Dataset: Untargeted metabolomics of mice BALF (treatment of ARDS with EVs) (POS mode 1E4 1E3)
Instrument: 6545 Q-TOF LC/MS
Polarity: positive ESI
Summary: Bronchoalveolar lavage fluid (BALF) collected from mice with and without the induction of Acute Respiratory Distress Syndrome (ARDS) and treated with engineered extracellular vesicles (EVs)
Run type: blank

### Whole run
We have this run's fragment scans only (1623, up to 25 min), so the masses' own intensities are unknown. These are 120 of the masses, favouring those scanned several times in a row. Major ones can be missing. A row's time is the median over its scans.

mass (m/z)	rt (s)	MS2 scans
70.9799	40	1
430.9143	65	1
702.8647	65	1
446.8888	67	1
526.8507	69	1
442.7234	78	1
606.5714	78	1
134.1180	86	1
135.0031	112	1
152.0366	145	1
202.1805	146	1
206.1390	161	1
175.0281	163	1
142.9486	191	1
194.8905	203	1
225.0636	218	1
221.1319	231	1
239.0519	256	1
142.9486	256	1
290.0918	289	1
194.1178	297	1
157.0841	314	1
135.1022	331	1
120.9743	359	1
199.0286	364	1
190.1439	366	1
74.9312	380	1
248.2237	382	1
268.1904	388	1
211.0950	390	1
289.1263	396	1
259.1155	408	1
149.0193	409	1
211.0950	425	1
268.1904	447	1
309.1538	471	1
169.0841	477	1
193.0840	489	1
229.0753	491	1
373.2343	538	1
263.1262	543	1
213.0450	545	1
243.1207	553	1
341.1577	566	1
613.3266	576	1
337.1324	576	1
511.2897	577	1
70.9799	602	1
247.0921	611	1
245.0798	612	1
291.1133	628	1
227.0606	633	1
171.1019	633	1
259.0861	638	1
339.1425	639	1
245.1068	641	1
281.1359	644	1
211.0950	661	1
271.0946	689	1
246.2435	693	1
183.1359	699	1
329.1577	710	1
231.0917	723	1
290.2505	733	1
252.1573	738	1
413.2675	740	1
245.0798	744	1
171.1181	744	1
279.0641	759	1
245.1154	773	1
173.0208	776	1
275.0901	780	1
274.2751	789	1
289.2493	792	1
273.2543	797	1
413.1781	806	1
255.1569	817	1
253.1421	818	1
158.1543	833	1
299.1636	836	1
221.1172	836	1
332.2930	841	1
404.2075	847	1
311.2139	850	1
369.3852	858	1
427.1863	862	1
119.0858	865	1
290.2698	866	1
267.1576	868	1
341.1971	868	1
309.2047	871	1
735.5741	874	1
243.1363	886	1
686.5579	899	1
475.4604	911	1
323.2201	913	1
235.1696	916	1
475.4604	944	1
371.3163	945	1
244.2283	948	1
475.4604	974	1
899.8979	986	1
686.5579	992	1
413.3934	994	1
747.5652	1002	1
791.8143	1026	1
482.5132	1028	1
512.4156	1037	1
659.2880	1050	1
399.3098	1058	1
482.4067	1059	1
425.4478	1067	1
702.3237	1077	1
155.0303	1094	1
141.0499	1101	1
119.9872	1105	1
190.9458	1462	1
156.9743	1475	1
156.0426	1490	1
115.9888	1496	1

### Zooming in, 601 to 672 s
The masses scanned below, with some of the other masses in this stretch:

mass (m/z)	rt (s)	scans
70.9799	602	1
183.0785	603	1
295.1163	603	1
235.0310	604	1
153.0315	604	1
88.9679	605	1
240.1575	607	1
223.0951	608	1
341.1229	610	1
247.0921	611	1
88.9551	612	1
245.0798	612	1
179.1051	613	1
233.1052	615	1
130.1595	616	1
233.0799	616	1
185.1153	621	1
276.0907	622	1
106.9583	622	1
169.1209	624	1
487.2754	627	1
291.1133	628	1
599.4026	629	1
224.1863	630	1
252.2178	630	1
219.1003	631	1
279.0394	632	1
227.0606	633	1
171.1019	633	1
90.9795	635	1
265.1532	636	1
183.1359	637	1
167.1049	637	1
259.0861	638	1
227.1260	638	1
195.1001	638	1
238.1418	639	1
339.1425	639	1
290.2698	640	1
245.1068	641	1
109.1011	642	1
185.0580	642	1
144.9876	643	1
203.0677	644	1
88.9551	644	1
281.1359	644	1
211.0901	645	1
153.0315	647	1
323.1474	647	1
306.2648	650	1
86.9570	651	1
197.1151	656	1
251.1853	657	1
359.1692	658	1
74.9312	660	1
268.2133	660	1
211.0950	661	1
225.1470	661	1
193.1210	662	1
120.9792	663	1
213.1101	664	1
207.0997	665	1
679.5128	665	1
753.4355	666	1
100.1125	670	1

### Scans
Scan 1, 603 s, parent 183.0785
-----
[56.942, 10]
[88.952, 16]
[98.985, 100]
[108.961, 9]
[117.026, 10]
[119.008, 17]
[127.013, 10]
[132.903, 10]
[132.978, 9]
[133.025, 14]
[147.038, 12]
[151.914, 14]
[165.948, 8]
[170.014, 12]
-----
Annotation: [M+H]+ of C6H15O4P; best candidate, uncertain: Triethyl phosphate, CCOP(=O)(OCC)OCC.

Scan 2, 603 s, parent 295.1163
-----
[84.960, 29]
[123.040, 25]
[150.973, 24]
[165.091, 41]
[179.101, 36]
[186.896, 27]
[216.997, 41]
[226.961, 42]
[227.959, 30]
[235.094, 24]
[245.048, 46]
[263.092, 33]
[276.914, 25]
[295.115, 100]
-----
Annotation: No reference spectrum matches. No formula scored well. Mass differences fit C2H4O2 to 235.094.

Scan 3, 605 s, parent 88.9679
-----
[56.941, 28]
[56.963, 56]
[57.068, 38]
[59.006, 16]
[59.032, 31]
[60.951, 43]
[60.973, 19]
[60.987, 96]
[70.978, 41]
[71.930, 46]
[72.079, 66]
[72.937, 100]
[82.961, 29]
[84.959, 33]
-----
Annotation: Reads as inorganic or metal-containing ion.

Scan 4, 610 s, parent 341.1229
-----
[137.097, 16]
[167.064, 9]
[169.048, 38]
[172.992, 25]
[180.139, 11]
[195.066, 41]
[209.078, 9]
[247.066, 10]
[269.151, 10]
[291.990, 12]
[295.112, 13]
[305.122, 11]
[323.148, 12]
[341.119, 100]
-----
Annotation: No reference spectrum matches. No formula scored well. Mass differences fit C5H8O4 to 209.078, C6H10O4 to 195.066.

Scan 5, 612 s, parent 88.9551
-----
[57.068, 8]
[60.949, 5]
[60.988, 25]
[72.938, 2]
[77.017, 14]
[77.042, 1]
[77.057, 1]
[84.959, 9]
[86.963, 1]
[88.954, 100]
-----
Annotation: Reads as inorganic or metal-containing ion.

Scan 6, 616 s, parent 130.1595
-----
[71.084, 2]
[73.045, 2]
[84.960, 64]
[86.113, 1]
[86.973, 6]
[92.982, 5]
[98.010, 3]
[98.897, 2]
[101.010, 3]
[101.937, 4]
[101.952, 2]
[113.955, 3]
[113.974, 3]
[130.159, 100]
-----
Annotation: Best ion formula, uncertain: C8H20N+.

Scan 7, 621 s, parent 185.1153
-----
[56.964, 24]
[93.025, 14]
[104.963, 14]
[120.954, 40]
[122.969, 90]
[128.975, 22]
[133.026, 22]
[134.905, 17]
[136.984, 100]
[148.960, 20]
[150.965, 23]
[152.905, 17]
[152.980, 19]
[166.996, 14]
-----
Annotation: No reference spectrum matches. No formula scored well.

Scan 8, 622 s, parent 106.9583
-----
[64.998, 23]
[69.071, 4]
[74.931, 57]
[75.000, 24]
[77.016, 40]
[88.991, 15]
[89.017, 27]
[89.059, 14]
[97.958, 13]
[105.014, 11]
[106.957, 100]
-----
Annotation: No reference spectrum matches. No formula scored well. Mass differences fit CH4O to 74.931.

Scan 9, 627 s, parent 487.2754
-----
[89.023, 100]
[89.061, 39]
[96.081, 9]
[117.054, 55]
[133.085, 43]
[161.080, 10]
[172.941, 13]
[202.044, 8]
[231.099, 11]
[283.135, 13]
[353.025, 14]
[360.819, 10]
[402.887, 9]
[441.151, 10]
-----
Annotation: Best ion formula, uncertain: C21H43O12+.
Possible structures for C21H42O12 [M+H]+ (probability):
COC(=O)COCCOCCOCCOCCOCCOCCOCCOCCOCCO 0.15
not listed 0.85
Assigned peaks:
m/z 89.023 C3H5O3+
m/z 89.061 C4H9O2+
m/z 117.054 C5H9O3+
m/z 133.085 C6H13O3+
m/z 161.080 C7H13O4+

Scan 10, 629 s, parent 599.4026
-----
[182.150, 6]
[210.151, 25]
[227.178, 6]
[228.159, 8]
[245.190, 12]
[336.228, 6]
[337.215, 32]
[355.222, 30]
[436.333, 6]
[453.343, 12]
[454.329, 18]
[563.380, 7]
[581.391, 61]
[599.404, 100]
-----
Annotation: Likely formula C30H54N4O8 ([M+H]+, ion C30H55N4O8+).
Possible structures for C30H54N4O8 [M+H]+ (probability):
O=C(O)CCCCC(=O)NCCCCCCNC(=O)CCCCC(=O)NCCCCCCNC(=O)CCCCC(=O)O (in silico) 0.13
O=C(O)CCCCCNC(=O)CCCCCNC(=O)CCCCCNC(=O)CCCCCNC(=O)CCCCC(=O)O 0.05
O=C(O)CCCCCNC(=O)CCCCCNC(=O)CCCCC(=O)NCCCCCC(=O)NCCCCCC(=O)O 0.03
not listed 0.79
Assigned peaks:
m/z 210.151 C12H20NO2+
m/z 227.178 C17H23+
m/z 228.159 C12H22NO3+
m/z 245.190 C17H25O+
m/z 336.228 C18H30N3O3+
m/z 337.215 C18H29N2O4+
m/z 436.333 C28H42N3O+
m/z 453.343 C24H45N4O4+
m/z 563.380 C30H51N4O6+ (2 H2O lost)
m/z 581.391 C30H53N4O7+ (H2O lost)
m/z 599.404 precursor

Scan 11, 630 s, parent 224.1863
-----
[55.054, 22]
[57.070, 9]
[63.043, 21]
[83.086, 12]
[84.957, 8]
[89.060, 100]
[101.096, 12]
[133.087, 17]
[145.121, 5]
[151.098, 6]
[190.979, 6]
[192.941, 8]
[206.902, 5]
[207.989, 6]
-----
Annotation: Best structure, with high confidence: Triethylene glycol monobutyl ether, CCCCOCCOCCOCCO (C10H22O4, [M+NH4]+).
Possible structures for C10H22O4 [M+NH4]+ (probability):
Triethylene glycol monobutyl ether, CCCCOCCOCCOCCO 0.92
not listed 0.08
Assigned peaks:
m/z 55.054 C4H7+
m/z 57.070 C4H9+ from *CCCC
m/z 63.043 C2H7O2+
m/z 83.086 C6H11+
m/z 89.060 C4H9O2+ from *CCOCCO
m/z 101.096 C6H13O+ from *CCOCCCC
m/z 151.098 C6H15O4+ from *OCCOCCOCCO

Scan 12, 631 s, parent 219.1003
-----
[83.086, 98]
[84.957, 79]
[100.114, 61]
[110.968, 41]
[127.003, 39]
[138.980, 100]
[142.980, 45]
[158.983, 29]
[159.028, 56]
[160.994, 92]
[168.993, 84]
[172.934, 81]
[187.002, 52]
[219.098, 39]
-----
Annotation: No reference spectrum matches. No formula scored well.

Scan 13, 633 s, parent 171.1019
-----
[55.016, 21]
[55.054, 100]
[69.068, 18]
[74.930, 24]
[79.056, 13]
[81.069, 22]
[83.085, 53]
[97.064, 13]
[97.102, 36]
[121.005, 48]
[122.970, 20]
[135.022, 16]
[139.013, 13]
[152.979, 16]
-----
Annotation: The ion is C9H15O3+.
Possible structures for C9H14O3 [M+H]+ (probability):
3,3,4,4-tetramethyloxane-2,6-dione, CC1(C)CC(=O)OC(=O)C1(C)C 0.05
3-methyl-3-propyloxane-2,6-dione, CCCC1(C)CCC(=O)OC1=O 0.05
3-(2-methylpropyl)oxane-2,6-dione, CC(C)CC1CCC(=O)OC1=O 0.05
3-butyloxane-2,6-dione, CCCCC1CCC(=O)OC1=O 0.03
3,3-diethyloxane-2,6-dione, CCC1(CC)CCC(=O)OC1=O 0.03
not listed 0.79
Assigned peaks:
m/z 55.054 C4H7+
m/z 79.056 C6H7+ (C3H8O3 lost)
m/z 81.069 C6H9+ (C3H6O3 lost)
m/z 83.085 C6H11+ (C3H4O3 lost)
m/z 97.064 C6H9O+ (C3H6O2 lost)
m/z 97.102 C7H13+ (C2H2O3 lost)

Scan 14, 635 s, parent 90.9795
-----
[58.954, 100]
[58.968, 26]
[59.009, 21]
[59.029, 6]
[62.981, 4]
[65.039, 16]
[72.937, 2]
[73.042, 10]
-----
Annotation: Reads as inorganic or metal-containing ion.

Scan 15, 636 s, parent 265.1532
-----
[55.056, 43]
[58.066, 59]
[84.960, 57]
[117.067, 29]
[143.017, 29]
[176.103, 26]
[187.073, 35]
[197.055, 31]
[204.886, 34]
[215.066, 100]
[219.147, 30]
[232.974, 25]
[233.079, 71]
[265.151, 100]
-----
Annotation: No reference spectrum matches. No formula scored well. Mass differences fit CH2O2 to 219.147.

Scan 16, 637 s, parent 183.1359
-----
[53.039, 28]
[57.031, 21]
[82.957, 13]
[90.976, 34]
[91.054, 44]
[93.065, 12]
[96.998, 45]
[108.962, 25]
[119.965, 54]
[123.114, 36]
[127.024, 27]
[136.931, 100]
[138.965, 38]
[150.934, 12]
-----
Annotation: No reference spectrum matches. No formula scored well. Mass differences fit C2H4O2 to 123.114.

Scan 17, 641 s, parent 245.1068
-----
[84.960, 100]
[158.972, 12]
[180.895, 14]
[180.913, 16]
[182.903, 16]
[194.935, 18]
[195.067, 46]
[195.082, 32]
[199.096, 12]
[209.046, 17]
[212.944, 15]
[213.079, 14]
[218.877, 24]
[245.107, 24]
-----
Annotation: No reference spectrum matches. No formula scored well. Mass differences fit CH4O to 213.079.

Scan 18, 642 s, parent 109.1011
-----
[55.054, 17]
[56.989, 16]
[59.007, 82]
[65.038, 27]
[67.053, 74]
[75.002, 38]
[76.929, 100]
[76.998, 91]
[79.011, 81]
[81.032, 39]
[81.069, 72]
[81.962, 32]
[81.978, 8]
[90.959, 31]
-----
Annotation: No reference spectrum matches. No formula scored well. Mass differences fit C2H4 to 81.069, C3H6 to 67.053.

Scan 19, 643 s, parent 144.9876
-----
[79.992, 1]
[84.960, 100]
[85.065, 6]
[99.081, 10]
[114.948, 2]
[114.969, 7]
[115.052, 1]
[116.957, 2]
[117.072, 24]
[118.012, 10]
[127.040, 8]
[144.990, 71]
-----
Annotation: Reads as inorganic or metal-containing ion. This scan alone may not settle the call.

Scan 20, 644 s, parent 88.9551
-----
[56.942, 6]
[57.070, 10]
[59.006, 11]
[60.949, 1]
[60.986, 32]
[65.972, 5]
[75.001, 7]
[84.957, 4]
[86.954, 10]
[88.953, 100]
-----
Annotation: Reads as inorganic or metal-containing ion.

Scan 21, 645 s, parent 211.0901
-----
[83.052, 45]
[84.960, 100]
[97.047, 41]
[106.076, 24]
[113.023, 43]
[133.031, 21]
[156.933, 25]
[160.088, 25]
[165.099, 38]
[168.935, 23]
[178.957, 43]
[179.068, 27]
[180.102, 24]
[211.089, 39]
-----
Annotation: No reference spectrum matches. No formula scored well.

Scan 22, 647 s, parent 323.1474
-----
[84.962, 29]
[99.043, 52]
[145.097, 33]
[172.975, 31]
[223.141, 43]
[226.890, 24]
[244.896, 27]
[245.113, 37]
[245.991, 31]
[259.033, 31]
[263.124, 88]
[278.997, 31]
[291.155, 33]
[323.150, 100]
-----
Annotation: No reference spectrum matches. No formula scored well. Mass differences fit C2H4O2 to 263.124.

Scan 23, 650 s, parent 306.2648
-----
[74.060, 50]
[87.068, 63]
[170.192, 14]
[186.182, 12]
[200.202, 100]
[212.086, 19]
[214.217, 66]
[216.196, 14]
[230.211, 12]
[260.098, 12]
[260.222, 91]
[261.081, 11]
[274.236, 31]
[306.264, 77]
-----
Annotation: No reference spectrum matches. Candidate ion formulas, none certain: C16H36NO4+ 0.58. If C16H36NO4+: peaks explained: 274.236 C15H32NO3+, 260.222 C14H30NO3+, 230.211 C13H28NO2+, 216.196 C12H26NO2+, 214.217 C13H28NO+, 200.202 C12H26NO+, 170.192 C11H24N+. Mass differences fit CH4O to 274.236, C2H6O to 260.222.

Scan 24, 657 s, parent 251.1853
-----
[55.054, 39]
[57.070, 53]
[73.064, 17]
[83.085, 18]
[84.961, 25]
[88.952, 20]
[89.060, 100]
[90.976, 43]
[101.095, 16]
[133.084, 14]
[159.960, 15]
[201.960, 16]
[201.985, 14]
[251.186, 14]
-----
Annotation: Likely formula C12H26O5 ([M+H]+, ion C12H27O5+). Likely class: Organooxygen compounds.
Possible structures for C12H26O5 [M+H]+ (probability):
Tetraethyleneglycol monobutyl ether, CCCCOCCOCCOCCOCCO 0.32
1-[2-[2-(2-hydroxyethoxy)ethoxy]ethoxy]hexan-2-ol, CCCCC(O)COCCOCCOCCO 0.03
not listed 0.65
Assigned peaks:
m/z 55.054 C4H7+
m/z 57.070 C4H9+
m/z 73.064 C4H9O+
m/z 83.085 C6H11+
m/z 89.060 C4H9O2+
m/z 101.095 C6H13O+
m/z 251.186 precursor

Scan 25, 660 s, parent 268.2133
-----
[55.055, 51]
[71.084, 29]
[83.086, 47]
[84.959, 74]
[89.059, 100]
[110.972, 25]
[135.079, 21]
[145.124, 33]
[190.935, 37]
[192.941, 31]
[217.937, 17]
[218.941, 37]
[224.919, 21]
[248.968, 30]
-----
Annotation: Appears at about the same time as scan 24, and the two masses fit one molecule, C12H26O5, as [M+H]+ there and [M+NH4]+ here. So this ion is probably C12H30NO5+.

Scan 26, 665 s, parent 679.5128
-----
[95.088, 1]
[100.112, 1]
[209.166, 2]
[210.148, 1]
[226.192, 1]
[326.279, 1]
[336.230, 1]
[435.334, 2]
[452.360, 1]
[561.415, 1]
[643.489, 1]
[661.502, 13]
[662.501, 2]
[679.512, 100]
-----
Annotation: [M+H]+ of C36H66N6O6; best candidate, uncertain: O=C1CCCCC(=O)NCCCCCCNC(=O)CCCCC(=O)NCCCCCCNC(=O)CCCCC(=O)NCCCCCCN1.
Possible structures for C36H66N6O6 [M+H]+ (probability):
O=C1CCCCC(=O)NCCCCCCNC(=O)CCCCC(=O)NCCCCCCNC(=O)CCCCC(=O)NCCCCCCN1 0.61
not listed 0.39
Assigned peaks:
m/z 100.112 C6H14N+
m/z 209.166 C12H21N2O+
m/z 210.148 C12H20NO2+
m/z 226.192 C12H24N3O+
m/z 326.279 C18H36N3O2+
m/z 435.334 C24H43N4O3+
m/z 452.360 C24H46N5O3+
m/z 643.489 C36H63N6O4+ (2 H2O lost)
m/z 661.502 C36H65N6O5+ (H2O lost)
m/z 679.512 precursor

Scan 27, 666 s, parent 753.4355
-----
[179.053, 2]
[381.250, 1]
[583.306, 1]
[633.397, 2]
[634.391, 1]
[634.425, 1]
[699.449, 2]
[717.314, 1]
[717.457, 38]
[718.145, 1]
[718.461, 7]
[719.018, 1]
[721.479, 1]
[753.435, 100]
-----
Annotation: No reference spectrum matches. No formula scored well. Mass differences fit HCl to 717.457.

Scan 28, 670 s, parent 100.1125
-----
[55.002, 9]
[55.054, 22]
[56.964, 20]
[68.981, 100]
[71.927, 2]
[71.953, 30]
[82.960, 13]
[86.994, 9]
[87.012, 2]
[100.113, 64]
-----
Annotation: The ion is C6H14N+. Much of the strong signal is not assigned to this ion.

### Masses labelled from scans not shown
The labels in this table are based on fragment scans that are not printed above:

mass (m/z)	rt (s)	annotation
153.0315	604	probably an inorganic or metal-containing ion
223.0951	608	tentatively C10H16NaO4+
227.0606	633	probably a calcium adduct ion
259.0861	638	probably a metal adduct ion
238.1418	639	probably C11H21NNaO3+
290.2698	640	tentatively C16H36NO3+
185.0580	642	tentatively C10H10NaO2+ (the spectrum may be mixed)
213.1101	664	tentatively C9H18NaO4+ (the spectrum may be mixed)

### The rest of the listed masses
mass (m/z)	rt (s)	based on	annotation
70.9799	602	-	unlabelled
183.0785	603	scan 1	tentatively Triethyl phosphate, C6H15O4P [M+H]+, usually a lab contaminant
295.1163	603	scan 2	unlabelled
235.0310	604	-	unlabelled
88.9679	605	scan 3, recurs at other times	probably an inorganic or metal-containing ion (perhaps background, or a peak's tail)
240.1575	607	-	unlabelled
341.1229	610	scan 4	unlabelled
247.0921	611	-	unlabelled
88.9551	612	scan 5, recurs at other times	probably an inorganic or metal-containing ion (perhaps background, or a peak's tail)
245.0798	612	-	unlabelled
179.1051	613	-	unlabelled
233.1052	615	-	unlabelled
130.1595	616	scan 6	tentatively C8H20N+
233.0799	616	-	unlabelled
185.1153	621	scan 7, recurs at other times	unlabelled (perhaps background, or a peak's tail)
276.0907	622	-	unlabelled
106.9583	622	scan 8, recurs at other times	unlabelled (perhaps background, or a peak's tail)
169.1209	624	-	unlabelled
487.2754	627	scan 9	tentatively C21H43O12+
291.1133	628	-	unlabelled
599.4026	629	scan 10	probably C30H54N4O8 [M+H]+
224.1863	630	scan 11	Triethylene glycol monobutyl ether, C10H22O4 [M+NH4]+, usually a lab contaminant
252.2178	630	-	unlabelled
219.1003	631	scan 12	unlabelled
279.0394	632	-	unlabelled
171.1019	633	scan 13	C9H15O3+
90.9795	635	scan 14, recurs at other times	probably an inorganic or metal-containing ion (perhaps background, or a peak's tail)
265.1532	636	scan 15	unlabelled
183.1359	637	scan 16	unlabelled
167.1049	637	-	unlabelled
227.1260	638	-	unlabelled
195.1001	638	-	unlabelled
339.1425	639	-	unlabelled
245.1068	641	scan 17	unlabelled
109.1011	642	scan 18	unlabelled
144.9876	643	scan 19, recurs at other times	probably an inorganic or metal-containing ion (perhaps background, or a peak's tail)
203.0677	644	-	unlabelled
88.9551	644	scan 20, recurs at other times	probably an inorganic or metal-containing ion (perhaps background, or a peak's tail)
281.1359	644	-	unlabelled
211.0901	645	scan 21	unlabelled
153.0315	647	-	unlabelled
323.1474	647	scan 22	unlabelled
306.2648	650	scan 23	unlabelled
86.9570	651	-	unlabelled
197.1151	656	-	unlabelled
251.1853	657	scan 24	probably C12H26O5 [M+H]+
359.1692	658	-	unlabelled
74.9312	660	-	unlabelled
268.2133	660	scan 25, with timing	probably [M+NH4]+ of the molecule that gives 251.1853 (C12H26O5)
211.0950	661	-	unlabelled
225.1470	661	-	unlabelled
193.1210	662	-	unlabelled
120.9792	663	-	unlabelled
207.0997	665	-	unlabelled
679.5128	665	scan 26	tentatively O=C1CCCCC(=O)NCCCCCCNC(=O)CCCCC(=O)NCCCCCCNC(=O)CCCCC(=O)NCCCCCCN1, C36H66N6O6 [M+H]+, usually a lab contaminant
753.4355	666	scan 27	unlabelled
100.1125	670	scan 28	probably C6H14N+ (the spectrum may be mixed)

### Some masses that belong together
- At 657 s, 2 masses probably come from one molecule, C12H26O5: 251.1853 [M+H]+ and 268.2133 [M+NH4]+.